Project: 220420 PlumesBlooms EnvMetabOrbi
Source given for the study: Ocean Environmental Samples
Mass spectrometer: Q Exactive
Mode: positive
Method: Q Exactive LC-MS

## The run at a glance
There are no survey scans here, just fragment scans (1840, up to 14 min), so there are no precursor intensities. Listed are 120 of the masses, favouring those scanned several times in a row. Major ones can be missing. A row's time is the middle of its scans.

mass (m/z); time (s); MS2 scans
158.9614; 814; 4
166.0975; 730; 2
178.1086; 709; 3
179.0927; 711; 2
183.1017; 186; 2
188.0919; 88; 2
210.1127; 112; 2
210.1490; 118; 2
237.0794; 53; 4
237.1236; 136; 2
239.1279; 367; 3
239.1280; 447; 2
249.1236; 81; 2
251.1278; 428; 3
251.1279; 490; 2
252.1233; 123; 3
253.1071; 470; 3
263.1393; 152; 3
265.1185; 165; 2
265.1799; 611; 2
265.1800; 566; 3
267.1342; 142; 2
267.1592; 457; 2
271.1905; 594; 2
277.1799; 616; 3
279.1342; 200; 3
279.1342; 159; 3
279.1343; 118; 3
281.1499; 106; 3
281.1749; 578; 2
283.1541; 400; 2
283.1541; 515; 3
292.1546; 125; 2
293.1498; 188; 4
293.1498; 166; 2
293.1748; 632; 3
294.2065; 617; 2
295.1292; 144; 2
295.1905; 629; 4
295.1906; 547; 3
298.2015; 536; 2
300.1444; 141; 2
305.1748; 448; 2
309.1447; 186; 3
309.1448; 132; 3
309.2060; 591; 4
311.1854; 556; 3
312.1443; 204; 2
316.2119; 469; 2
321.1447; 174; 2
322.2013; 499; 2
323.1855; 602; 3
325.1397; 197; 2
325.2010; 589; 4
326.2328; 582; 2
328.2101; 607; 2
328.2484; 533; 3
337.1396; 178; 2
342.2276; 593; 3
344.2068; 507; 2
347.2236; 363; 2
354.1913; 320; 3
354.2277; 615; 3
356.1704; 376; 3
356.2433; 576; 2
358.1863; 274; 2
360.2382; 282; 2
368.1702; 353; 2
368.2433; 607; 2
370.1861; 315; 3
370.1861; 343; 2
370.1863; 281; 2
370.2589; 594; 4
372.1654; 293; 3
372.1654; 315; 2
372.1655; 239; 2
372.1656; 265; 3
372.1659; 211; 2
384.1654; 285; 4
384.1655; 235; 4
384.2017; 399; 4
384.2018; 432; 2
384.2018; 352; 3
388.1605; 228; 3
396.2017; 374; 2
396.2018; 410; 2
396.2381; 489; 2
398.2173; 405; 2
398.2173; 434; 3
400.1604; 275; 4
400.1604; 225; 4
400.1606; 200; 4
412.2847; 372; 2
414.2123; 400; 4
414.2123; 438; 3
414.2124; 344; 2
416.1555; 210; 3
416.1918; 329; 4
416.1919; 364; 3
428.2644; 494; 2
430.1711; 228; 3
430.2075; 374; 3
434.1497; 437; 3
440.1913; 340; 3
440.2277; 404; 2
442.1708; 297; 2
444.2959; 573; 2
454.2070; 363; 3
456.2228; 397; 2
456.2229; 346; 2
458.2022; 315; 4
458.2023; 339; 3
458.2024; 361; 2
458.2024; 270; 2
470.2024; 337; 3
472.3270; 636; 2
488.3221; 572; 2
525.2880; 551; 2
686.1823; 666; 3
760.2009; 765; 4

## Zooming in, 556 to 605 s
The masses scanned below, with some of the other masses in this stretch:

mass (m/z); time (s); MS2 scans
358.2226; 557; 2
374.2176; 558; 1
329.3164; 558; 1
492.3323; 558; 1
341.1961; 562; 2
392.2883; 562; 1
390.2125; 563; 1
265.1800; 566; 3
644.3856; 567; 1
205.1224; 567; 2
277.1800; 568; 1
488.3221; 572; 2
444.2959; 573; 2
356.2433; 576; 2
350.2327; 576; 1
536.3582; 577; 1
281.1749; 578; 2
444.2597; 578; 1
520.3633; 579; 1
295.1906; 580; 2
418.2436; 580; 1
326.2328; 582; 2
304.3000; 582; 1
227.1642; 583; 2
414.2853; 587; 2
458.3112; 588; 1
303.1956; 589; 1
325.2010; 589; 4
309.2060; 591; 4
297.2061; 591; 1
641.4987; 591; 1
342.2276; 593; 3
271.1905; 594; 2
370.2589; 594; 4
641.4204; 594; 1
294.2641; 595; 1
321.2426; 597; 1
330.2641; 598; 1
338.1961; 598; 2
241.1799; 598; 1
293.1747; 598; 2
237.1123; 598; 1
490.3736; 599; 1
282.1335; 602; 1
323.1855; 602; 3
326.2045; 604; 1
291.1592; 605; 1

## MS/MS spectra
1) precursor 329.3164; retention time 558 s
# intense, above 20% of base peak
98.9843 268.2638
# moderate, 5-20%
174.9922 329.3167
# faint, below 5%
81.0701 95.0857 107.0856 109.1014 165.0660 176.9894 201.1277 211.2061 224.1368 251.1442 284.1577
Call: Tentatively N,N-dimethyl-3-(tetradecanoylamino)propan-1-amine oxide, CCCCCCCCCCCCCC(=O)NCCC[N+](C)(C)[O-] or a related isomer (C19H40N2O2, [M+H]+). Confidence 0.57. Class: Fatty Acyls.
Peak formulas, by exact mass:
- 268.2638 = C17H34NO+ (C2H7NO lost)
- 329.3167 = C19H41N2O2+ precursor

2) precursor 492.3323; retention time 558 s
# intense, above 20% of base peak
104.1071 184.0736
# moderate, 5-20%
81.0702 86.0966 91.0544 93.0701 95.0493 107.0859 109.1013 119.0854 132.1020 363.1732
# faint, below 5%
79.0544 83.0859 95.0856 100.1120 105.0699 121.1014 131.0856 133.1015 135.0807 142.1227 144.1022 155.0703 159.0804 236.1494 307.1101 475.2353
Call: Candidate ion formulas, none certain: C28H46NO6+ 0.86. Assuming C28H46NO6+: fragment formulas: 155.0703 C8H11O3+, 144.1022 C7H14NO2+, 142.1227 C8H16NO+, 133.1015 C10H13+, 132.1020 C6H14NO2+, 121.1014 C9H13+, 119.0854 C9H11+, 109.1013 C8H13+, 107.0859 C8H11+, 104.1071 C5H14NO+, 95.0856 C7H11+, 95.0493 C6H7O+, 93.0701 C7H9+, 91.0544 C7H7+, 86.0966 C5H12N+, 81.0702 C6H9+, 79.0544 C6H7+. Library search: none.

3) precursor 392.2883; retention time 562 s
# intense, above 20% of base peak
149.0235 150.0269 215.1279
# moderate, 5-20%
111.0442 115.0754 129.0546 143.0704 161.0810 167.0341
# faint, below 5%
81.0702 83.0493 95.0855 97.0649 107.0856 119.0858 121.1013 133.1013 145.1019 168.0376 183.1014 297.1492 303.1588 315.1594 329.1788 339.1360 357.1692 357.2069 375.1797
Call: Low-mass fragments fit 161.0810 C7H13O4+, 143.0704 C7H11O3+, 129.0546 C6H9O3+, 115.0754 C6H11O2+, 111.0442 C6H7O2+. No formula scored well. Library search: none.

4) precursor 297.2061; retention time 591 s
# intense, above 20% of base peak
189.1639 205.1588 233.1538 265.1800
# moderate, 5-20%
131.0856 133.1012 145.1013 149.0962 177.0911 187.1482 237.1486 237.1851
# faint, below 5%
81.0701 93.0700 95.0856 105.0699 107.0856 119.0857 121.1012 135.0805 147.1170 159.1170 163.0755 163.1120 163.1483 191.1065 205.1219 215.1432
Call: C17H29O4+; most likely C17H28O4 as [M+H]+. No structure assigned. Confidence 0.86.
Peak formulas, by exact mass:
- 93.0700 = C7H9+
- 105.0699 = C8H9+
- 107.0856 = C8H11+
- 119.0857 = C9H11+
- 121.1012 = C9H13+
- 131.0856 = C10H11+
- 133.1012 = C10H13+
- 145.1013 = C11H13+
- 149.0962 = C10H13O+
- 187.1482 = C14H19+
- 189.1639 = C14H21+
- 205.1588 = C14H21O+ (C3H8O3 lost)
- 215.1432 = C15H19O+
- 233.1538 = C15H21O2+
- 237.1486 = C14H21O3+ (C3H8O lost)
- 237.1851 = C15H25O2+ (C2H4O2 lost)
- 265.1800 = C16H25O3+ (CH4O lost)

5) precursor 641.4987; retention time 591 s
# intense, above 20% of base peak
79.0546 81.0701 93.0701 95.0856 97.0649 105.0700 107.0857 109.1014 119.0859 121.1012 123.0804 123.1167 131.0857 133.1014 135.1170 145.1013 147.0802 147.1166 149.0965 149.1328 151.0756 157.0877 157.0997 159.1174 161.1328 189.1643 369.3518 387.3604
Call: C37H69O8+; most likely C37H68O8 as [M+H]+. No structure assigned. Confidence 0.88.
Peak formulas, by exact mass:
- 79.0546 = C6H7+
- 81.0701 = C6H9+
- 93.0701 = C7H9+
- 95.0856 = C7H11+
- 97.0649 = C6H9O+
- 105.0700 = C8H9+
- 107.0857 = C8H11+
- 109.1014 = C8H13+
- 119.0859 = C9H11+
- 121.1012 = C9H13+
- 123.0804 = C8H11O+
- 123.1167 = C9H15+
- 131.0857 = C10H11+
- 133.1014 = C10H13+
- 135.1170 = C10H15+
- 145.1013 = C11H13+
- 147.0802 = C10H11O+
- 147.1166 = C11H15+
- 149.0965 = C10H13O+
- 149.1328 = C11H17+
- 151.0756 = C9H11O2+
- 159.1174 = C12H15+
- 161.1328 = C12H17+
- 189.1643 = C14H21+

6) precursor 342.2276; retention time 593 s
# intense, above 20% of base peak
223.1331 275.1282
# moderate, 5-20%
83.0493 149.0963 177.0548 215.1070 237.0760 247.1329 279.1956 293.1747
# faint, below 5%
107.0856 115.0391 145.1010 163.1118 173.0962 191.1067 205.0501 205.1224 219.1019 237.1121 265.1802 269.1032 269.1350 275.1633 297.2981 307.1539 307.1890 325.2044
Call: C18H32NO5+; most likely C18H28O5 as [M+NH4]+. No structure assigned. Confidence 0.87.
Peak formulas, by exact mass:
- 83.0493 = C5H7O+
- 149.0963 = C10H13O+
- 177.0548 = C10H9O3+
- 223.1331 = C13H19O3+
- 247.1329 = C15H19O3+
- 279.1956 = C17H27O3+ (CH5NO2 lost)
- 293.1747 = C17H25O4+

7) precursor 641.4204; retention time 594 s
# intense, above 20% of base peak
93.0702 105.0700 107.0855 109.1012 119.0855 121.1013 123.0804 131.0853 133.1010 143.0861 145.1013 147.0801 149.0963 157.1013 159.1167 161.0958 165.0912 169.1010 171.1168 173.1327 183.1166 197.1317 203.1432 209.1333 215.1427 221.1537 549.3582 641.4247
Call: Candidate ion formulas, none certain: C42H57O5+ 0.79. If right, neutral C42H56O5, [M+H]+. Assuming C42H57O5+: fragments: 549.3582 C35H49O5+, 221.1537 C14H21O2+, 215.1427 C15H19O+, 209.1333 C16H17+, 203.1432 C14H19O+, 197.1317 C15H17+, 183.1166 C14H15+, 173.1327 C13H17+, 171.1168 C13H15+, 169.1010 C13H13+, 165.0912 C10H13O2+, 161.0958 C11H13O+, 159.1167 C12H15+, 157.1013 C12H13+, 149.0963 C10H13O+, 147.0801 C10H11O+, 145.1013 C11H13+, 143.0861 C11H11+, 133.1010 C10H13+, 131.0853 C10H11+, 123.0804 C8H11O+, 121.1013 C9H13+, 119.0855 C9H11+, 109.1012 C8H13+, 107.0855 C8H11+, 105.0700 C8H9+, 93.0702 C7H9+. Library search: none.

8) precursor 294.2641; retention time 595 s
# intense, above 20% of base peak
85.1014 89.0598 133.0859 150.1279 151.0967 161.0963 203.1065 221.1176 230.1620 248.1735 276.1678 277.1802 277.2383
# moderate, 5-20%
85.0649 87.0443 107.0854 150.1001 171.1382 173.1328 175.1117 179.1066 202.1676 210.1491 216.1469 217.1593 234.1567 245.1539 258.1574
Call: Ion formula probably C15H36NO4+. Confidence 0.54.
Peak formulas, by exact mass:
- 85.0649 = C5H9O+
- 85.1014 = C6H13+
- 87.0443 = C4H7O2+
- 107.0854 = C8H11+
- 150.1279 = C10H16N+
- 151.0967 = C6H15O4+
- 277.2383 = C15H33O4+ (NH3 lost)

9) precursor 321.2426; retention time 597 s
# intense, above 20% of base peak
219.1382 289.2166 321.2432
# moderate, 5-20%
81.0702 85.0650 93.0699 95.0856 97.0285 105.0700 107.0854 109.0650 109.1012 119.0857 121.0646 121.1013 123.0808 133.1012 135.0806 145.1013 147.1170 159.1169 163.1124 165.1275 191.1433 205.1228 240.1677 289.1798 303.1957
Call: The ion is C20H33O3+. Confidence 1.00.
Peak formulas, by exact mass:
- 81.0702 = C6H9+
- 85.0650 = C5H9O+
- 93.0699 = C7H9+
- 95.0856 = C7H11+
- 97.0285 = C5H5O2+
- 105.0700 = C8H9+
- 107.0854 = C8H11+
- 109.0650 = C7H9O+
- 109.1012 = C8H13+
- 119.0857 = C9H11+
- 121.0646 = C8H9O+
- 121.1013 = C9H13+
- 123.0808 = C8H11O+
- 133.1012 = C10H13+
- 135.0806 = C9H11O+
- 145.1013 = C11H13+
- 147.1170 = C11H15+
- 159.1169 = C12H15+
- 163.1124 = C11H15O+
- 165.1275 = C11H17O+
- 191.1433 = C13H19O+
- 205.1228 = C13H17O2+
- 219.1382 = C14H19O2+
- 289.2166 = C19H29O2+ (CH4O lost)
- 321.2432 = C20H33O3+ precursor

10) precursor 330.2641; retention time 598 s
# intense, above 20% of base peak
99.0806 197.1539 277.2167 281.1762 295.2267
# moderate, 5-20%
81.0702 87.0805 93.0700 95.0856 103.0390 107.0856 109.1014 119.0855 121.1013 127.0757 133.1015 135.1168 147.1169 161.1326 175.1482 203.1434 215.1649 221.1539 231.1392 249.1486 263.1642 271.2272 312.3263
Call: C18H36NO4+; most likely C18H32O4 as [M+NH4]+. No structure assigned. Confidence 0.90.
Peak formulas, by exact mass:
- 81.0702 = C6H9+
- 87.0805 = C5H11O+
- 93.0700 = C7H9+
- 95.0856 = C7H11+
- 99.0806 = C6H11O+
- 103.0390 = C4H7O3+
- 107.0856 = C8H11+
- 109.1014 = C8H13+
- 119.0855 = C9H11+
- 121.1013 = C9H13+
- 127.0757 = C7H11O2+
- 133.1015 = C10H13+
- 135.1168 = C10H15+
- 147.1169 = C11H15+
- 161.1326 = C12H17+
- 175.1482 = C13H19+
- 197.1539 = C12H21O2+
- 215.1649 = C12H23O3+
- 271.2272 = C16H31O3+ (C2H5NO lost)
- 277.2167 = C18H29O2+ (2 H2O + NH3 lost)
- 295.2267 = C18H31O3+ (H2O + NH3 lost)

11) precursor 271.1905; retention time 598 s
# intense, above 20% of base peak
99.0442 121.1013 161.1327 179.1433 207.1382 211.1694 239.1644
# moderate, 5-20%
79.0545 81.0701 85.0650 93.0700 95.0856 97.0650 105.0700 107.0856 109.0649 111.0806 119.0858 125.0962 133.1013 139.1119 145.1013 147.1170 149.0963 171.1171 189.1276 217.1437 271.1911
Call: C15H27O4+; most likely C15H26O4 as [M+H]+. No structure assigned. Confidence 0.88.
Peak formulas, by exact mass:
- 79.0545 = C6H7+
- 81.0701 = C6H9+
- 85.0650 = C5H9O+
- 93.0700 = C7H9+
- 95.0856 = C7H11+
- 97.0650 = C6H9O+
- 99.0442 = C5H7O2+
- 105.0700 = C8H9+
- 107.0856 = C8H11+
- 109.0649 = C7H9O+
- 111.0806 = C7H11O+
- 119.0858 = C9H11+
- 121.1013 = C9H13+
- 125.0962 = C8H13O+
- 133.1013 = C10H13+
- 139.1119 = C9H15O+
- 145.1013 = C11H13+
- 147.1170 = C11H15+
- 149.0963 = C10H13O+
- 161.1327 = C12H17+
- 171.1171 = C13H15+
- 179.1433 = C12H19O+ (C3H8O3 lost)
- 189.1276 = C13H17O+
- 207.1382 = C13H19O2+
- 211.1694 = C13H23O2+ (C2H4O2 lost)
- 217.1437 = C11H21O4+ (C4H6 lost)
- 239.1644 = C14H23O3+ (CH4O lost)
- 271.1911 = C15H27O4+ precursor

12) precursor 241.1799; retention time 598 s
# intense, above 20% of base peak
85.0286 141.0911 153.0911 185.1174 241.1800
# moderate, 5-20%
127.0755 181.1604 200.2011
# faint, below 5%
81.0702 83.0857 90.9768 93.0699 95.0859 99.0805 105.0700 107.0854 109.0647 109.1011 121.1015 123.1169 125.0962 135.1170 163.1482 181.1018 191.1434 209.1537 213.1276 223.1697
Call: The ion is C14H25O3+. Confidence 1.00.
Peak formulas, by exact mass:
- 83.0857 = C6H11+
- 85.0286 = C4H5O2+
- 95.0859 = C7H11+
- 107.0854 = C8H11+
- 127.0755 = C7H11O2+
- 141.0911 = C8H13O2+
- 153.0911 = C9H13O2+ (C5H12O lost)
- 185.1174 = C10H17O3+ (C4H8 lost)
- 209.1537 = C13H21O2+ (CH4O lost)
- 241.1800 = C14H25O3+ precursor

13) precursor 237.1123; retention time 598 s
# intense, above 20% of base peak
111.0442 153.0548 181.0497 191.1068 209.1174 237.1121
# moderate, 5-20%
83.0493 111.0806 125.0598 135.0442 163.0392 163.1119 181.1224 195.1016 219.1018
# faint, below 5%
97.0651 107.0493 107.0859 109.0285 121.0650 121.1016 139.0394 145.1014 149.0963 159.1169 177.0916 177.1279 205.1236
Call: The ion is C13H17O4+. Confidence 0.99.
Peak formulas, by exact mass:
- 83.0493 = C5H7O+
- 107.0493 = C7H7O+
- 111.0442 = C6H7O2+
- 111.0806 = C7H11O+
- 125.0598 = C7H9O2+
- 135.0442 = C8H7O2+
- 145.1014 = C11H13+ (C2H4O4 lost)
- 153.0548 = C8H9O3+ (C5H8O lost)
- 163.0392 = C9H7O3+ (C4H10O lost)
- 163.1119 = C11H15O+ (C2H2O3 lost)
- 181.0497 = C9H9O4+ (C4H8 lost)
- 181.1224 = C11H17O2+ (C2O2 lost)
- 191.1068 = C12H15O2+ (CH2O2 lost)
- 195.1016 = C11H15O3+ (C2H2O lost)
- 209.1174 = C12H17O3+ (CO lost)
- 219.1018 = C13H15O3+ (H2O lost)
- 237.1121 = C13H17O4+ precursor

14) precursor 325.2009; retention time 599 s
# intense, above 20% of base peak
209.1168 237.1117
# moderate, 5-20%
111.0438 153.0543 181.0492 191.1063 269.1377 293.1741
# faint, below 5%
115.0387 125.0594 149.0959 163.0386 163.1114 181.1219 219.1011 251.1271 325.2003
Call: Appears at about the same time as scan 6, and the two masses fit one molecule, C18H28O5, as [M+NH4]+ there and [M+H]+ here. The ion is then C18H29O5+.
Peak formulas, by exact mass:
- 111.0438 = C6H7O2+
- 153.0543 = C8H9O3+
- 181.0492 = C9H9O4+
- 191.1063 = C12H15O2+
- 209.1168 = C12H17O3+
- 237.1117 = C13H17O4+ (C5H12O lost)
- 269.1377 = C14H21O5+ (C4H8 lost)
- 293.1741 = C17H25O4+ (CH4O lost)
- 325.2003 = C18H29O5+ precursor

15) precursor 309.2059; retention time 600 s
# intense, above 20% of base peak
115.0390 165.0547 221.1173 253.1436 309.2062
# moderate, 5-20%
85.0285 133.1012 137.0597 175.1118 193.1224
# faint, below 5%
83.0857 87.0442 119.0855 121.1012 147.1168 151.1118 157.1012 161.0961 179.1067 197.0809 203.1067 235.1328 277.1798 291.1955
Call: The ion is C18H29O4+. Confidence 0.99.
Peak formulas, by exact mass:
- 85.0285 = C4H5O2+
- 115.0390 = C5H7O3+
- 121.1012 = C9H13+
- 133.1012 = C10H13+
- 137.0597 = C8H9O2+
- 165.0547 = C9H9O3+
- 175.1118 = C12H15O+
- 179.1067 = C11H15O2+
- 193.1224 = C12H17O2+
- 221.1173 = C13H17O3+ (C5H12O lost)
- 253.1436 = C14H21O4+ (C4H8 lost)
- 309.2062 = C18H29O4+ precursor

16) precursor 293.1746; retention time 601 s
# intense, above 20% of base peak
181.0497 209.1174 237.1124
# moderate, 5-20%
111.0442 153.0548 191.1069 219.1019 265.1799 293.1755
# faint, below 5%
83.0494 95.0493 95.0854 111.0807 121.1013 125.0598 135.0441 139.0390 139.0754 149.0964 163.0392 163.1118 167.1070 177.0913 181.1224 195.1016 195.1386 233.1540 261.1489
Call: C17H25O4+; most likely C17H24O4 as [M+H]+. No structure assigned. Confidence 0.84.
Peak formulas, by exact mass:
- 111.0442 = C6H7O2+
- 153.0548 = C8H9O3+
- 181.0497 = C9H9O4+
- 191.1069 = C12H15O2+
- 195.1016 = C11H15O3+ (C6H10O lost)
- 209.1174 = C12H17O3+ (C5H8O lost)
- 219.1019 = C13H15O3+ (C4H10O lost)
- 237.1124 = C13H17O4+ (C4H8 lost)
- 265.1799 = C16H25O3+ (CO lost)
- 293.1755 = C17H25O4+ precursor

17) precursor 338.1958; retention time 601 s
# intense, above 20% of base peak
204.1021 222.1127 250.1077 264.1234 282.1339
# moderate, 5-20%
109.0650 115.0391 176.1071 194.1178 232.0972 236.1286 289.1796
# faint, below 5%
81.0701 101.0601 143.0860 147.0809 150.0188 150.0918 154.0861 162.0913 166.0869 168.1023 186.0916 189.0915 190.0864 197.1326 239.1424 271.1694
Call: C18H28NO5+; most likely C18H27NO5 as [M+H]+. No structure assigned. Confidence 0.87.
Peak formulas, by exact mass:
- 81.0701 = C6H9+
- 109.0650 = C7H9O+
- 115.0391 = C5H7O3+
- 168.1023 = C9H14NO2+
- 176.1071 = C11H14NO+
- 194.1178 = C11H16NO2+
- 204.1021 = C12H14NO2+
- 222.1127 = C12H16NO3+
- 236.1286 = C13H18NO3+
- 250.1077 = C13H16NO4+ (C5H12O lost)
- 264.1234 = C14H18NO4+ (C4H10O lost)
- 282.1339 = C14H20NO5+ (C4H8 lost)

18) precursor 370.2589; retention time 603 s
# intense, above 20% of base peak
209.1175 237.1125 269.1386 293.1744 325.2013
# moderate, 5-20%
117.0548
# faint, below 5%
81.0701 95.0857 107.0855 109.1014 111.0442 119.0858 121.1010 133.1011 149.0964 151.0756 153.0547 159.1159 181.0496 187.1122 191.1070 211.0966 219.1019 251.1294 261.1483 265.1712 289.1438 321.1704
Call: Ion formula probably C20H36NO5+. Confidence 0.58.
Peak formulas, by exact mass:
- 117.0548 = C5H9O3+
- 209.1175 = C12H17O3+
- 269.1386 = C14H21O5+
- 293.1744 = C17H25O4+
- 325.2013 = C18H29O5+ (C2H7N lost)

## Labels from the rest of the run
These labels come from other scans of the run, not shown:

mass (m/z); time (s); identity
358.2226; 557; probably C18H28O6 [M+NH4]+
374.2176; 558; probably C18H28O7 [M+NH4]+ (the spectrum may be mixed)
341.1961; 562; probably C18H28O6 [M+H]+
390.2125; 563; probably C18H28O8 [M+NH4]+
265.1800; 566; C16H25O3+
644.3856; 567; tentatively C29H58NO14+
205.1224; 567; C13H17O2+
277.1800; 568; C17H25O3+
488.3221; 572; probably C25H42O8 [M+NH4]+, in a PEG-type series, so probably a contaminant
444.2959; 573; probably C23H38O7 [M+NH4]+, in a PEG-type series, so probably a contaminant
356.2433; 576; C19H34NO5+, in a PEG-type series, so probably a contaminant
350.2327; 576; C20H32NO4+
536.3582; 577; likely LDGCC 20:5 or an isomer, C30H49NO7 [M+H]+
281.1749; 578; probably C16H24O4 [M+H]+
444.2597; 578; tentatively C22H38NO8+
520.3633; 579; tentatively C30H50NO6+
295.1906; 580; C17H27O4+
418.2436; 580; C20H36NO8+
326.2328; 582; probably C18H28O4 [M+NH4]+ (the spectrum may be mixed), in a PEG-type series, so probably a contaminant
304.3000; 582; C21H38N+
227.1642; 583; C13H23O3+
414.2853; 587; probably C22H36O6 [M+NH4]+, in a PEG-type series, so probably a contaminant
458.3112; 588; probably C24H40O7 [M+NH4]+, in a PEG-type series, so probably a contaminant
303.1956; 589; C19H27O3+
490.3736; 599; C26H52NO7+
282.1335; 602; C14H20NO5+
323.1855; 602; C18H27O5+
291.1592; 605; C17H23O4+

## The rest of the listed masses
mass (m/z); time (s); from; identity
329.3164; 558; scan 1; tentatively N,N-dimethyl-3-(tetradecanoylamino)propan-1-amine oxide or an isomer, C19H40N2O2 [M+H]+, usually a lab contaminant
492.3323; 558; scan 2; no label
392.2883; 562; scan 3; no label
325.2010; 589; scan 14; probably C18H28O5 [M+H]+
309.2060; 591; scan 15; C18H29O4+
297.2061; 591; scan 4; probably C17H28O4 [M+H]+
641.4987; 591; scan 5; probably C37H68O8 [M+H]+
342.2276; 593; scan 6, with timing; probably [M+NH4]+ of the molecule that gives 325.2010 (C18H28O5)
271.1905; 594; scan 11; probably C15H26O4 [M+H]+
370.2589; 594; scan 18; tentatively C20H36NO5+, in a PEG-type series, so probably a contaminant
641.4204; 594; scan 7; no label
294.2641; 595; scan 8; tentatively C15H36NO4+
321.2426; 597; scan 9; C20H33O3+
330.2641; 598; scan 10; probably C18H32O4 [M+NH4]+
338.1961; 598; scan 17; probably C18H27NO5 [M+H]+
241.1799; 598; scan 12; C14H25O3+
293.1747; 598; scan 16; probably C17H24O4 [M+H]+
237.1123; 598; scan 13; C13H17O4+
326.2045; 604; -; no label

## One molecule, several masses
- At 589 s, 2 masses probably come from one molecule, C18H28O5: 325.2010 [M+H]+ and 342.2276 [M+NH4]+.